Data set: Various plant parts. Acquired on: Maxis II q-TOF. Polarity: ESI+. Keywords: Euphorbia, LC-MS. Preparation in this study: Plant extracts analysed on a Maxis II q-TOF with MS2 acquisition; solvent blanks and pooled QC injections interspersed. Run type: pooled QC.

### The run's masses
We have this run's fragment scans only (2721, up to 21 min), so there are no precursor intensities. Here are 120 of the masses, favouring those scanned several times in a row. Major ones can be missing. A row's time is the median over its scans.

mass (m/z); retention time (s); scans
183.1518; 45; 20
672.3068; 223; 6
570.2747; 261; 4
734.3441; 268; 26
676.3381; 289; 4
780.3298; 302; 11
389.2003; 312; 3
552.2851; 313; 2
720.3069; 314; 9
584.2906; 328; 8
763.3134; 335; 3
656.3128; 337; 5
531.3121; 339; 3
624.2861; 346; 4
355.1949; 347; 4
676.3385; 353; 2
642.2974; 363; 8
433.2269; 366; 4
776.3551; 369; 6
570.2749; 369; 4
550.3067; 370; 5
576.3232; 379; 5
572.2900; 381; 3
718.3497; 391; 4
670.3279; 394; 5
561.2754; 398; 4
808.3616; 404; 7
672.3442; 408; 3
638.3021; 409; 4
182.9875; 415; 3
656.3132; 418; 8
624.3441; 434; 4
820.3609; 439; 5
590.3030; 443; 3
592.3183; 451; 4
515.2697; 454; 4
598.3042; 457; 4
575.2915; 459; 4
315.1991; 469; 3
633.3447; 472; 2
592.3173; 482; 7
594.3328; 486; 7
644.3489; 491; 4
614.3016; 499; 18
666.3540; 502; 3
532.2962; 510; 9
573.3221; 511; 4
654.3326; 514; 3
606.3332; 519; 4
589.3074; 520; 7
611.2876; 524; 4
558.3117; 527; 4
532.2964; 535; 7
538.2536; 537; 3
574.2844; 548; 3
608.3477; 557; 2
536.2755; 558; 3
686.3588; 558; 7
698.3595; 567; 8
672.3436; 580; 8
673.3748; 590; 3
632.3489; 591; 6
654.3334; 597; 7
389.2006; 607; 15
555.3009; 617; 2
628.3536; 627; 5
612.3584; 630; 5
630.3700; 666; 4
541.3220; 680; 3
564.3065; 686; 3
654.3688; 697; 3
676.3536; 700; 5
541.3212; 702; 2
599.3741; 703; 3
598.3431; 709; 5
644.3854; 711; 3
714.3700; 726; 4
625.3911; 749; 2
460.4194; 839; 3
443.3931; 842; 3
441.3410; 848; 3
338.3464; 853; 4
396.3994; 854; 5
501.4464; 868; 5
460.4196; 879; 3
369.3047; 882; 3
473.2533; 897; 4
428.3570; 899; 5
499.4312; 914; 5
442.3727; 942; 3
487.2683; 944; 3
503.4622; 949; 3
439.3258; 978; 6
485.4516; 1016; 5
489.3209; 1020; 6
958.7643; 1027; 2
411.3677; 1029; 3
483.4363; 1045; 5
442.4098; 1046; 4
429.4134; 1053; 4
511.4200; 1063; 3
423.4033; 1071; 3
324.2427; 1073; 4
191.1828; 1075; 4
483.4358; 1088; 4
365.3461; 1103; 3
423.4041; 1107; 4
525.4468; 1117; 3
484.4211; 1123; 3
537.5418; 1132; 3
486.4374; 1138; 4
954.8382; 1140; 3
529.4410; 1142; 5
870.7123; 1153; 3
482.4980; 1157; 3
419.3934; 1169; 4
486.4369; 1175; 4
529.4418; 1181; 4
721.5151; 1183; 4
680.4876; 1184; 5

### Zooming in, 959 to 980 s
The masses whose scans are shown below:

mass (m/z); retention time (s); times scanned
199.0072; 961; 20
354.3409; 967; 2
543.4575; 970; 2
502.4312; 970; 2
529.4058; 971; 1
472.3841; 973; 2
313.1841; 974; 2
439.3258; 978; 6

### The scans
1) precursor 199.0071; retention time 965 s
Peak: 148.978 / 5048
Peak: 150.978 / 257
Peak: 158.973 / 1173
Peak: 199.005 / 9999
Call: Reads as inorganic or metal-containing ion.

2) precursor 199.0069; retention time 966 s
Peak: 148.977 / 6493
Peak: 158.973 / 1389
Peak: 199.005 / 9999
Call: Reads as inorganic or metal-containing ion.

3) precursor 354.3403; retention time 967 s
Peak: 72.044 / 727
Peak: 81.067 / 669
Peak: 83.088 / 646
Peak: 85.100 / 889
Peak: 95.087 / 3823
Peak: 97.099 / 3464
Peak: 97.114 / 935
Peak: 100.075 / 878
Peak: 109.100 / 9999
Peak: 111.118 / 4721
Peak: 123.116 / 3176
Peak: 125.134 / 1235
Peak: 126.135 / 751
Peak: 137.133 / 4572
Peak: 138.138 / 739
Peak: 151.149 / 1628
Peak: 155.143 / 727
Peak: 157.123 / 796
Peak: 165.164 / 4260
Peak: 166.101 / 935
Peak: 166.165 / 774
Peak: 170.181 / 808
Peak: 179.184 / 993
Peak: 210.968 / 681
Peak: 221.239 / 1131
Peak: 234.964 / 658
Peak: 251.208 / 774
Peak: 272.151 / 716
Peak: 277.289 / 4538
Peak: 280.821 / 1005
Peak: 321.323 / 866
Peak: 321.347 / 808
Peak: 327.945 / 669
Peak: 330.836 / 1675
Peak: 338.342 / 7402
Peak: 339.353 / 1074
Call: Ion C22H44NO2+, likely [M+NH4]+ of C22H40O2; structure open. A better scan would help confirm this.
Assigned peaks: m/z 277.289 C20H37+ (loss of C2H7NO2); m/z 165.164 C12H21+; m/z 157.123 C9H17O2+; m/z 155.143 C10H19O+; m/z 151.149 C11H19+; m/z 137.133 C10H17+; m/z 125.134 C9H17+; m/z 123.116 C9H15+; m/z 111.118 C8H15+; m/z 109.100 C8H13+; m/z 95.087 C7H11+; m/z 85.100 C6H13+

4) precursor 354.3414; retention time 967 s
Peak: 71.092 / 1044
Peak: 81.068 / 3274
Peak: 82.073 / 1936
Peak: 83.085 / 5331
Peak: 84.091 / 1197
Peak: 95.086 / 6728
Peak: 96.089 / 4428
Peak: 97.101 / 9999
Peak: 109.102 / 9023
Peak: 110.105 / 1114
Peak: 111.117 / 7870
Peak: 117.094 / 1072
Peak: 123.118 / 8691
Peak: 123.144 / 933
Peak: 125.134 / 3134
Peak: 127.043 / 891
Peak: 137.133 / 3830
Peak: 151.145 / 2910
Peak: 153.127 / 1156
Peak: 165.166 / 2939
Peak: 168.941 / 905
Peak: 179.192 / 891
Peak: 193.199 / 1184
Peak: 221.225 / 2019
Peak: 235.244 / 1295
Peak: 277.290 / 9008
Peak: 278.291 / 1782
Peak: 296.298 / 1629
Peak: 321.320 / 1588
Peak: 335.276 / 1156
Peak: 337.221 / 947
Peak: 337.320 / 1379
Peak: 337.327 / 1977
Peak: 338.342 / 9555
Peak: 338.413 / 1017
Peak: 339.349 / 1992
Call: Ion C22H44NO2+, likely [M+NH4]+ of C22H40O2; structure open.
Assigned peaks: m/z 277.290 C20H37+ (loss of C2H7NO2); m/z 235.244 C17H31+; m/z 221.225 C16H29+; m/z 153.127 C10H17O+; m/z 137.133 C10H17+; m/z 125.134 C9H17+; m/z 123.118 C9H15+; m/z 111.117 C8H15+; m/z 109.102 C8H13+; m/z 97.101 C7H13+; m/z 95.086 C7H11+; m/z 83.085 C6H11+

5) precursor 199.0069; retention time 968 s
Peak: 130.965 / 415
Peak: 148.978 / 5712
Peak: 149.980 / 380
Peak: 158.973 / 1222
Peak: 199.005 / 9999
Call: Reads as inorganic or metal-containing ion.

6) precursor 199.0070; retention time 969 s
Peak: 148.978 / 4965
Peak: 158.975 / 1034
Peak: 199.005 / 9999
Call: Reads as inorganic or metal-containing ion.

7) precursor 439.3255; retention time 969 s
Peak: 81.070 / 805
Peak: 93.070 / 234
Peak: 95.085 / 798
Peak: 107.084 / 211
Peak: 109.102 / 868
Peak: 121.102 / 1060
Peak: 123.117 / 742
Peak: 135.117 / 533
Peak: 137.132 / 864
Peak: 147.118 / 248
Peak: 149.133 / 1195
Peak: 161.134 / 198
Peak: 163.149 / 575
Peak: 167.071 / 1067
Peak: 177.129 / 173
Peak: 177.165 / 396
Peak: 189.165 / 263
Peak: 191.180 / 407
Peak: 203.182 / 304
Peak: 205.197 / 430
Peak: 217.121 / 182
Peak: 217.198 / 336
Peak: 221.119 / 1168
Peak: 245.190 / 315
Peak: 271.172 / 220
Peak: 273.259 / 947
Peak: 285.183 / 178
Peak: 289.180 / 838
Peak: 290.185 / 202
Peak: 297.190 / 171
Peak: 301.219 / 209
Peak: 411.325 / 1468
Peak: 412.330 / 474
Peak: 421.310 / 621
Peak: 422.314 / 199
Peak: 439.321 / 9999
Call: Ion formula C29H43O3+; adduct and structure open. A better scan would help confirm this.
Assigned peaks: m/z 439.321 precursor; m/z 421.310 C29H41O2+ (loss of H2O); m/z 411.325 C28H43O2+ (loss of CO); m/z 289.180 C18H25O3+; m/z 285.183 C19H25O2+; m/z 273.259 C20H33+; m/z 245.190 C17H25O+; m/z 221.119 C13H17O3+; m/z 217.121 C14H17O2+; m/z 205.197 C15H25+; m/z 191.180 C14H23+; m/z 189.165 C14H21+; m/z 177.165 C13H21+; m/z 177.129 C12H17O+; m/z 167.071 C9H11O3+; m/z 163.149 C12H19+; m/z 161.134 C12H17+; m/z 149.133 C11H17+; m/z 147.118 C11H15+; m/z 137.132 C10H17+; m/z 135.117 C10H15+; m/z 123.117 C9H15+; m/z 121.102 C9H13+; m/z 109.102 C8H13+; m/z 107.084 C8H11+; m/z 95.085 C7H11+; m/z 93.070 C7H9+; m/z 81.070 C6H9+
Chance of each structure for C29H42O3 [M+H]+: CC(C)=CCCC(C)=CCCC(C)=CCCC1(C)CCc2c(C=O)c(O)c(C)c(C)c2O1, p=15%; CC(C)=CCCC(C)=CCCC(C)=CCCC1(C)CCc2c(C)c(OC=O)cc(C)c2O1, p=3%; CC(C)=CCCC(C)=CCCC(C)=CCCC1(C)CCc2c(C)c(O)c(C=O)c(C)c2O1, p=3%; other, p=79%

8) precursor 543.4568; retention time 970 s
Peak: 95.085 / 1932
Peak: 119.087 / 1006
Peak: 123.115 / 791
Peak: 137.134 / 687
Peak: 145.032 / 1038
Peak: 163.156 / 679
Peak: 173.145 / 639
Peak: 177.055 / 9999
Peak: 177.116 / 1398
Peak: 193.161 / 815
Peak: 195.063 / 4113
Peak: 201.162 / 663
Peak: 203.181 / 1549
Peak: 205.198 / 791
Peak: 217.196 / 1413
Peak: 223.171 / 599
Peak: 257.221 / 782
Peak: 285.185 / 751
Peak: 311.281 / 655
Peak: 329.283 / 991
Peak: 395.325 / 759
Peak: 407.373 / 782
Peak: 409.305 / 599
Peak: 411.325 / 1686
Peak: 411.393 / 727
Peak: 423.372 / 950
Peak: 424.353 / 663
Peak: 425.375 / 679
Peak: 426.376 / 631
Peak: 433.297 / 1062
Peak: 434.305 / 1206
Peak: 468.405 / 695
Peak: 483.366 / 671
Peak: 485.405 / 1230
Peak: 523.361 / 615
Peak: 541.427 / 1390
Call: Ion formula probably C34H59N2O3+. This ion alone may not settle the call.
Assigned peaks: m/z 485.405 C31H53N2O2+ (loss of C3H6O); m/z 426.376 C29H48NO+; m/z 424.353 C29H46NO+; m/z 423.372 C29H47N2+; m/z 411.325 C28H43O2+; m/z 395.325 C23H43N2O3+; m/z 285.185 C19H25O2+; m/z 257.221 C14H29N2O2+; m/z 223.171 C14H23O2+; m/z 217.196 C16H25+; m/z 203.181 C15H23+; m/z 201.162 C15H21+; m/z 177.055 C10H9O3+; m/z 123.115 C9H15+; m/z 119.087 C9H11+; m/z 95.085 C7H11+

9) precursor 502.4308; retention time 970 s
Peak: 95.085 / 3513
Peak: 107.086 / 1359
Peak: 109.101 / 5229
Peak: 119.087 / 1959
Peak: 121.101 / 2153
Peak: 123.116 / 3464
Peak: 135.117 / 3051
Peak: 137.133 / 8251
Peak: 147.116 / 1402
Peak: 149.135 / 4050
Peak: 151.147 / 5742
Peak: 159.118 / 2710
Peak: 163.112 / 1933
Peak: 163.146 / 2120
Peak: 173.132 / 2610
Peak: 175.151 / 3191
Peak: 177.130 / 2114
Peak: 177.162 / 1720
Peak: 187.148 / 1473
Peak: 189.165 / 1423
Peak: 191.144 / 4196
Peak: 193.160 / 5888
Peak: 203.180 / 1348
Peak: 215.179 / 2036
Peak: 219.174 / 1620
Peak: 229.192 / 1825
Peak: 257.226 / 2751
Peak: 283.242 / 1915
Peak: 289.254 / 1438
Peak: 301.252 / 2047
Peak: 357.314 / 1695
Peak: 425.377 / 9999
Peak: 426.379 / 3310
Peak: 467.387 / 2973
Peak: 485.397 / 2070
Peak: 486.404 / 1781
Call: Ion C32H56NO3+, likely [M+NH4]+ of C32H52O3; structure open. A better scan would help confirm this.
Assigned peaks: m/z 485.397 C32H53O3+ (loss of NH3); m/z 467.387 C32H51O2+ (loss of H2O + NH3); m/z 425.377 C30H49O+ (loss of C2H7NO2); m/z 357.314 C25H41O+; m/z 301.252 C21H33O+; m/z 289.254 C20H33O+; m/z 283.242 C21H31+; m/z 257.226 C19H29+; m/z 229.192 C17H25+; m/z 219.174 C15H23O+; m/z 215.179 C16H23+; m/z 203.180 C15H23+; m/z 193.160 C13H21O+; m/z 191.144 C13H19O+; m/z 189.165 C14H21+; m/z 187.148 C14H19+; m/z 177.162 C13H21+; m/z 173.132 C13H17+; m/z 163.146 C12H19+; m/z 163.112 C11H15O+; m/z 159.118 C12H15+; m/z 151.147 C11H19+; m/z 147.116 C11H15+; m/z 137.133 C10H17+; m/z 135.117 C10H15+; m/z 123.116 C9H15+; m/z 121.101 C9H13+; m/z 119.087 C9H11+; m/z 109.101 C8H13+; m/z 107.086 C8H11+; m/z 95.085 C7H11+

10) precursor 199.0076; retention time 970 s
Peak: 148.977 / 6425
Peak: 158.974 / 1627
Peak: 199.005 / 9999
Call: Reads as inorganic or metal-containing ion.

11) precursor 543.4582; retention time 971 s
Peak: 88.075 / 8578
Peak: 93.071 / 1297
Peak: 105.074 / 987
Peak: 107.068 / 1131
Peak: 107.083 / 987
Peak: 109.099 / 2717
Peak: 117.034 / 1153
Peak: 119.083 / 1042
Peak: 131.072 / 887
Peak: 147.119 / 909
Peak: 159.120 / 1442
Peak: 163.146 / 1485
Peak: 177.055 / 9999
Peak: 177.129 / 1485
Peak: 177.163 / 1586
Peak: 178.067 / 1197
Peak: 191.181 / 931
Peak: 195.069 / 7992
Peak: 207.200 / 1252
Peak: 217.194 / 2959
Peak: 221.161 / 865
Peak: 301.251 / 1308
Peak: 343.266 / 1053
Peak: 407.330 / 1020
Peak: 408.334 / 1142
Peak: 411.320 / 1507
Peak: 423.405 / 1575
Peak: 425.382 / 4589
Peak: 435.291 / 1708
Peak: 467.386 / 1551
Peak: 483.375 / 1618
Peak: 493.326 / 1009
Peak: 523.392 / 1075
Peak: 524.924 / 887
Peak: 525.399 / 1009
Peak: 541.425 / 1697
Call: By mass alone: 93.071 C7H9+, 88.075 C4H10NO+.

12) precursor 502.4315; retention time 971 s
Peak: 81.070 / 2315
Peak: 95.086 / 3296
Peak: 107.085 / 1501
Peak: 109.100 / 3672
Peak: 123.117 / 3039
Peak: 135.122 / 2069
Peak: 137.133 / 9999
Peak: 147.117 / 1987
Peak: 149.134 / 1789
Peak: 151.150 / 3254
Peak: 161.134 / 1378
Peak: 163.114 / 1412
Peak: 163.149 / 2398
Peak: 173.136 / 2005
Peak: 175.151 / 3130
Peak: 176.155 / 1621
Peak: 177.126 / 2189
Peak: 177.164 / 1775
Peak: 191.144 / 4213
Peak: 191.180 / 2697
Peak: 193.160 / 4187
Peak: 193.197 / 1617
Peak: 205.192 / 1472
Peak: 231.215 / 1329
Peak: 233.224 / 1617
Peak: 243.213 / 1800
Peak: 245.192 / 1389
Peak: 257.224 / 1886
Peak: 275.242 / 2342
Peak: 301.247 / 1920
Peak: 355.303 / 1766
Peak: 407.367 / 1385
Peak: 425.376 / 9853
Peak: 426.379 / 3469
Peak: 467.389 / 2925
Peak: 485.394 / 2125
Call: Ion formula C32H56NO3+; adduct and structure open. A better scan would help confirm this.
Assigned peaks: m/z 485.394 C32H53O3+ (loss of NH3); m/z 467.389 C32H51O2+ (loss of H2O + NH3); m/z 425.376 C30H49O+ (loss of C2H7NO2); m/z 407.367 C30H47+; m/z 355.303 C25H39O+; m/z 257.224 C19H29+; m/z 245.192 C17H25O+; m/z 243.213 C18H27+; m/z 233.224 C17H29+; m/z 205.192 C15H25+; m/z 193.197 C14H25+; m/z 193.160 C13H21O+; m/z 191.180 C14H23+; m/z 191.144 C13H19O+; m/z 177.164 C13H21+; m/z 177.126 C12H17O+; m/z 163.149 C12H19+; m/z 161.134 C12H17+; m/z 151.150 C11H19+; m/z 149.134 C11H17+; m/z 147.117 C11H15+; m/z 137.133 C10H17+; m/z 123.117 C9H15+; m/z 109.100 C8H13+; m/z 107.085 C8H11+; m/z 95.086 C7H11+; m/z 81.070 C6H9+

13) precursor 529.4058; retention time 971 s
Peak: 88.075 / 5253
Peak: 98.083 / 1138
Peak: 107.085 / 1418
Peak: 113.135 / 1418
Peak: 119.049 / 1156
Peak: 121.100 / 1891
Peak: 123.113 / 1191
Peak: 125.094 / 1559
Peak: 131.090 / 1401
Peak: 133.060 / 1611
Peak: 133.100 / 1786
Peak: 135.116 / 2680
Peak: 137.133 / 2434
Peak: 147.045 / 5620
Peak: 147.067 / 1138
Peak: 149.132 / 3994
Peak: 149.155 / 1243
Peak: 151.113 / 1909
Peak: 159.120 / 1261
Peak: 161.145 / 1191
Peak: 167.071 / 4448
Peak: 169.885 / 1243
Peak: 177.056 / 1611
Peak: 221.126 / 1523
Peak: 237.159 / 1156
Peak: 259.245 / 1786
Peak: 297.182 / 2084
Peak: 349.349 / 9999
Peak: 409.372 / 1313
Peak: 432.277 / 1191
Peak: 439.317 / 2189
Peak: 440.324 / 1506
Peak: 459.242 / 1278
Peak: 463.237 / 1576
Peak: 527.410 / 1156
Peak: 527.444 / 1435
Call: By mass alone: 151.113 C10H15O+, 137.133 C10H17+, 88.075 C4H10NO+.

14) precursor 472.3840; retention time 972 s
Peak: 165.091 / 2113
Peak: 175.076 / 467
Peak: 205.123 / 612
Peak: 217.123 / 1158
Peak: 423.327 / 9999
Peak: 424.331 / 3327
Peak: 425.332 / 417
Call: [M+NH4]+ of C30H46O3; a weak lead is COCc1c(O)c(C)c(C)c2c1CCC(C)(CCC=C(C)CCC=C(C)CCC=C(C)C)O2 or something close to it.
Assigned peaks: m/z 423.327 C29H43O2+; m/z 217.123 C14H17O2+; m/z 205.123 C13H17O2+; m/z 175.076 C11H11O2+; m/z 165.091 C10H13O2+
Chance of each structure for C30H46O3 [M+NH4]+: COCc1c(O)c(C)c(C)c2c1CCC(C)(CCC=C(C)CCC=C(C)CCC=C(C)C)O2, p=12%; other, p=88%

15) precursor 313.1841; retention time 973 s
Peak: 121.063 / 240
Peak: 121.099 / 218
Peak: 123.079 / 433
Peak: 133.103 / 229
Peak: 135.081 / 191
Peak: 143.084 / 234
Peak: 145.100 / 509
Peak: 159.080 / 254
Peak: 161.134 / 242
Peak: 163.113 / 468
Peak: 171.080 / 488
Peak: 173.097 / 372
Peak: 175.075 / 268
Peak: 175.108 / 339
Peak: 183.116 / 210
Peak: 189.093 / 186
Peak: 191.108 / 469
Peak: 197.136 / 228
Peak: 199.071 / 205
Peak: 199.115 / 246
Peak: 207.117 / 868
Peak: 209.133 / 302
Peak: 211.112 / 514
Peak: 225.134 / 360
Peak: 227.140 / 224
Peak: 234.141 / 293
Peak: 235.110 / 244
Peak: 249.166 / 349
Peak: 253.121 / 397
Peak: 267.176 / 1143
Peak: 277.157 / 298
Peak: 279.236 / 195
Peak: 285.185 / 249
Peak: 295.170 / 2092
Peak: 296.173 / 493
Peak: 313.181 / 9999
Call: Neutral losses: CH2O2 to 267.176, CH2O2 + H2O to 249.166.

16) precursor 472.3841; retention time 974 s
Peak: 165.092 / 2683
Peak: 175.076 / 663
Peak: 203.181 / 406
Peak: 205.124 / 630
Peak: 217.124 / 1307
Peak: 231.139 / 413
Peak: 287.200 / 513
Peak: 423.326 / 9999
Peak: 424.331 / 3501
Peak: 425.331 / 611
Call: [M+NH4]+ of C30H46O3; a weak lead is COCc1c(O)c(C)c(C)c2c1CCC(C)(CCC=C(C)CCC=C(C)CCC=C(C)C)O2 or something close to it.
Assigned peaks: m/z 423.326 C29H43O2+; m/z 287.200 C19H27O2+; m/z 231.139 C15H19O2+; m/z 217.124 C14H17O2+; m/z 205.124 C13H17O2+; m/z 203.181 C15H23+; m/z 175.076 C11H11O2+; m/z 165.092 C10H13O2+
Chance of each structure for C30H46O3 [M+NH4]+: COCc1c(O)c(C)c(C)c2c1CCC(C)(CCC=C(C)CCC=C(C)CCC=C(C)C)O2, p=12%; other, p=88%

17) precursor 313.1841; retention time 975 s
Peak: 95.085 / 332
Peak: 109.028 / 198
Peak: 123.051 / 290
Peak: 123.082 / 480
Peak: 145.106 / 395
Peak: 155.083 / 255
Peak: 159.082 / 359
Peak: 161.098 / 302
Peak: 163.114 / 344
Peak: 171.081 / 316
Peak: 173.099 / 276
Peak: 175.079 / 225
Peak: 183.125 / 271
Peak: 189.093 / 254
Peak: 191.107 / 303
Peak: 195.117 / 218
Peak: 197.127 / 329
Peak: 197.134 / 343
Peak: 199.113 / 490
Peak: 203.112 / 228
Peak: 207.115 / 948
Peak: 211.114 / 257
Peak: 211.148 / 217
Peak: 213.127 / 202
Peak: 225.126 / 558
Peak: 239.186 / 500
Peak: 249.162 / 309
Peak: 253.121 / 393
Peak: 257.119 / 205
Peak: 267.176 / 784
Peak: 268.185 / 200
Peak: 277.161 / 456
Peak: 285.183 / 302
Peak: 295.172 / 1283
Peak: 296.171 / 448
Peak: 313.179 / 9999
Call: Neutral losses: H2O to 295.172, 2 H2O to 277.161, CH2O2 to 267.176, C4H8 to 257.119.

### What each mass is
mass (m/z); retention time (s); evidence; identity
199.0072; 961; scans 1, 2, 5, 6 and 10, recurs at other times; probably an inorganic or metal-containing ion (perhaps background, or a peak's tail)
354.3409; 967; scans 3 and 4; probably C22H40O2 [M+NH4]+
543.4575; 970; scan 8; tentatively C34H59N2O3+
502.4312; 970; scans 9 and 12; probably C32H52O3 [M+NH4]+
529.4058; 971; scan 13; not assigned
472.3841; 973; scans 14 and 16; tentatively COCc1c(O)c(C)c(C)c2c1CCC(C)(CCC=C(C)CCC=C(C)CCC=C(C)C)O2 or an isomer, C30H46O3 [M+NH4]+
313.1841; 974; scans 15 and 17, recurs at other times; not assigned (perhaps background, or a peak's tail)
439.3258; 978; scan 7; probably C29H43O3+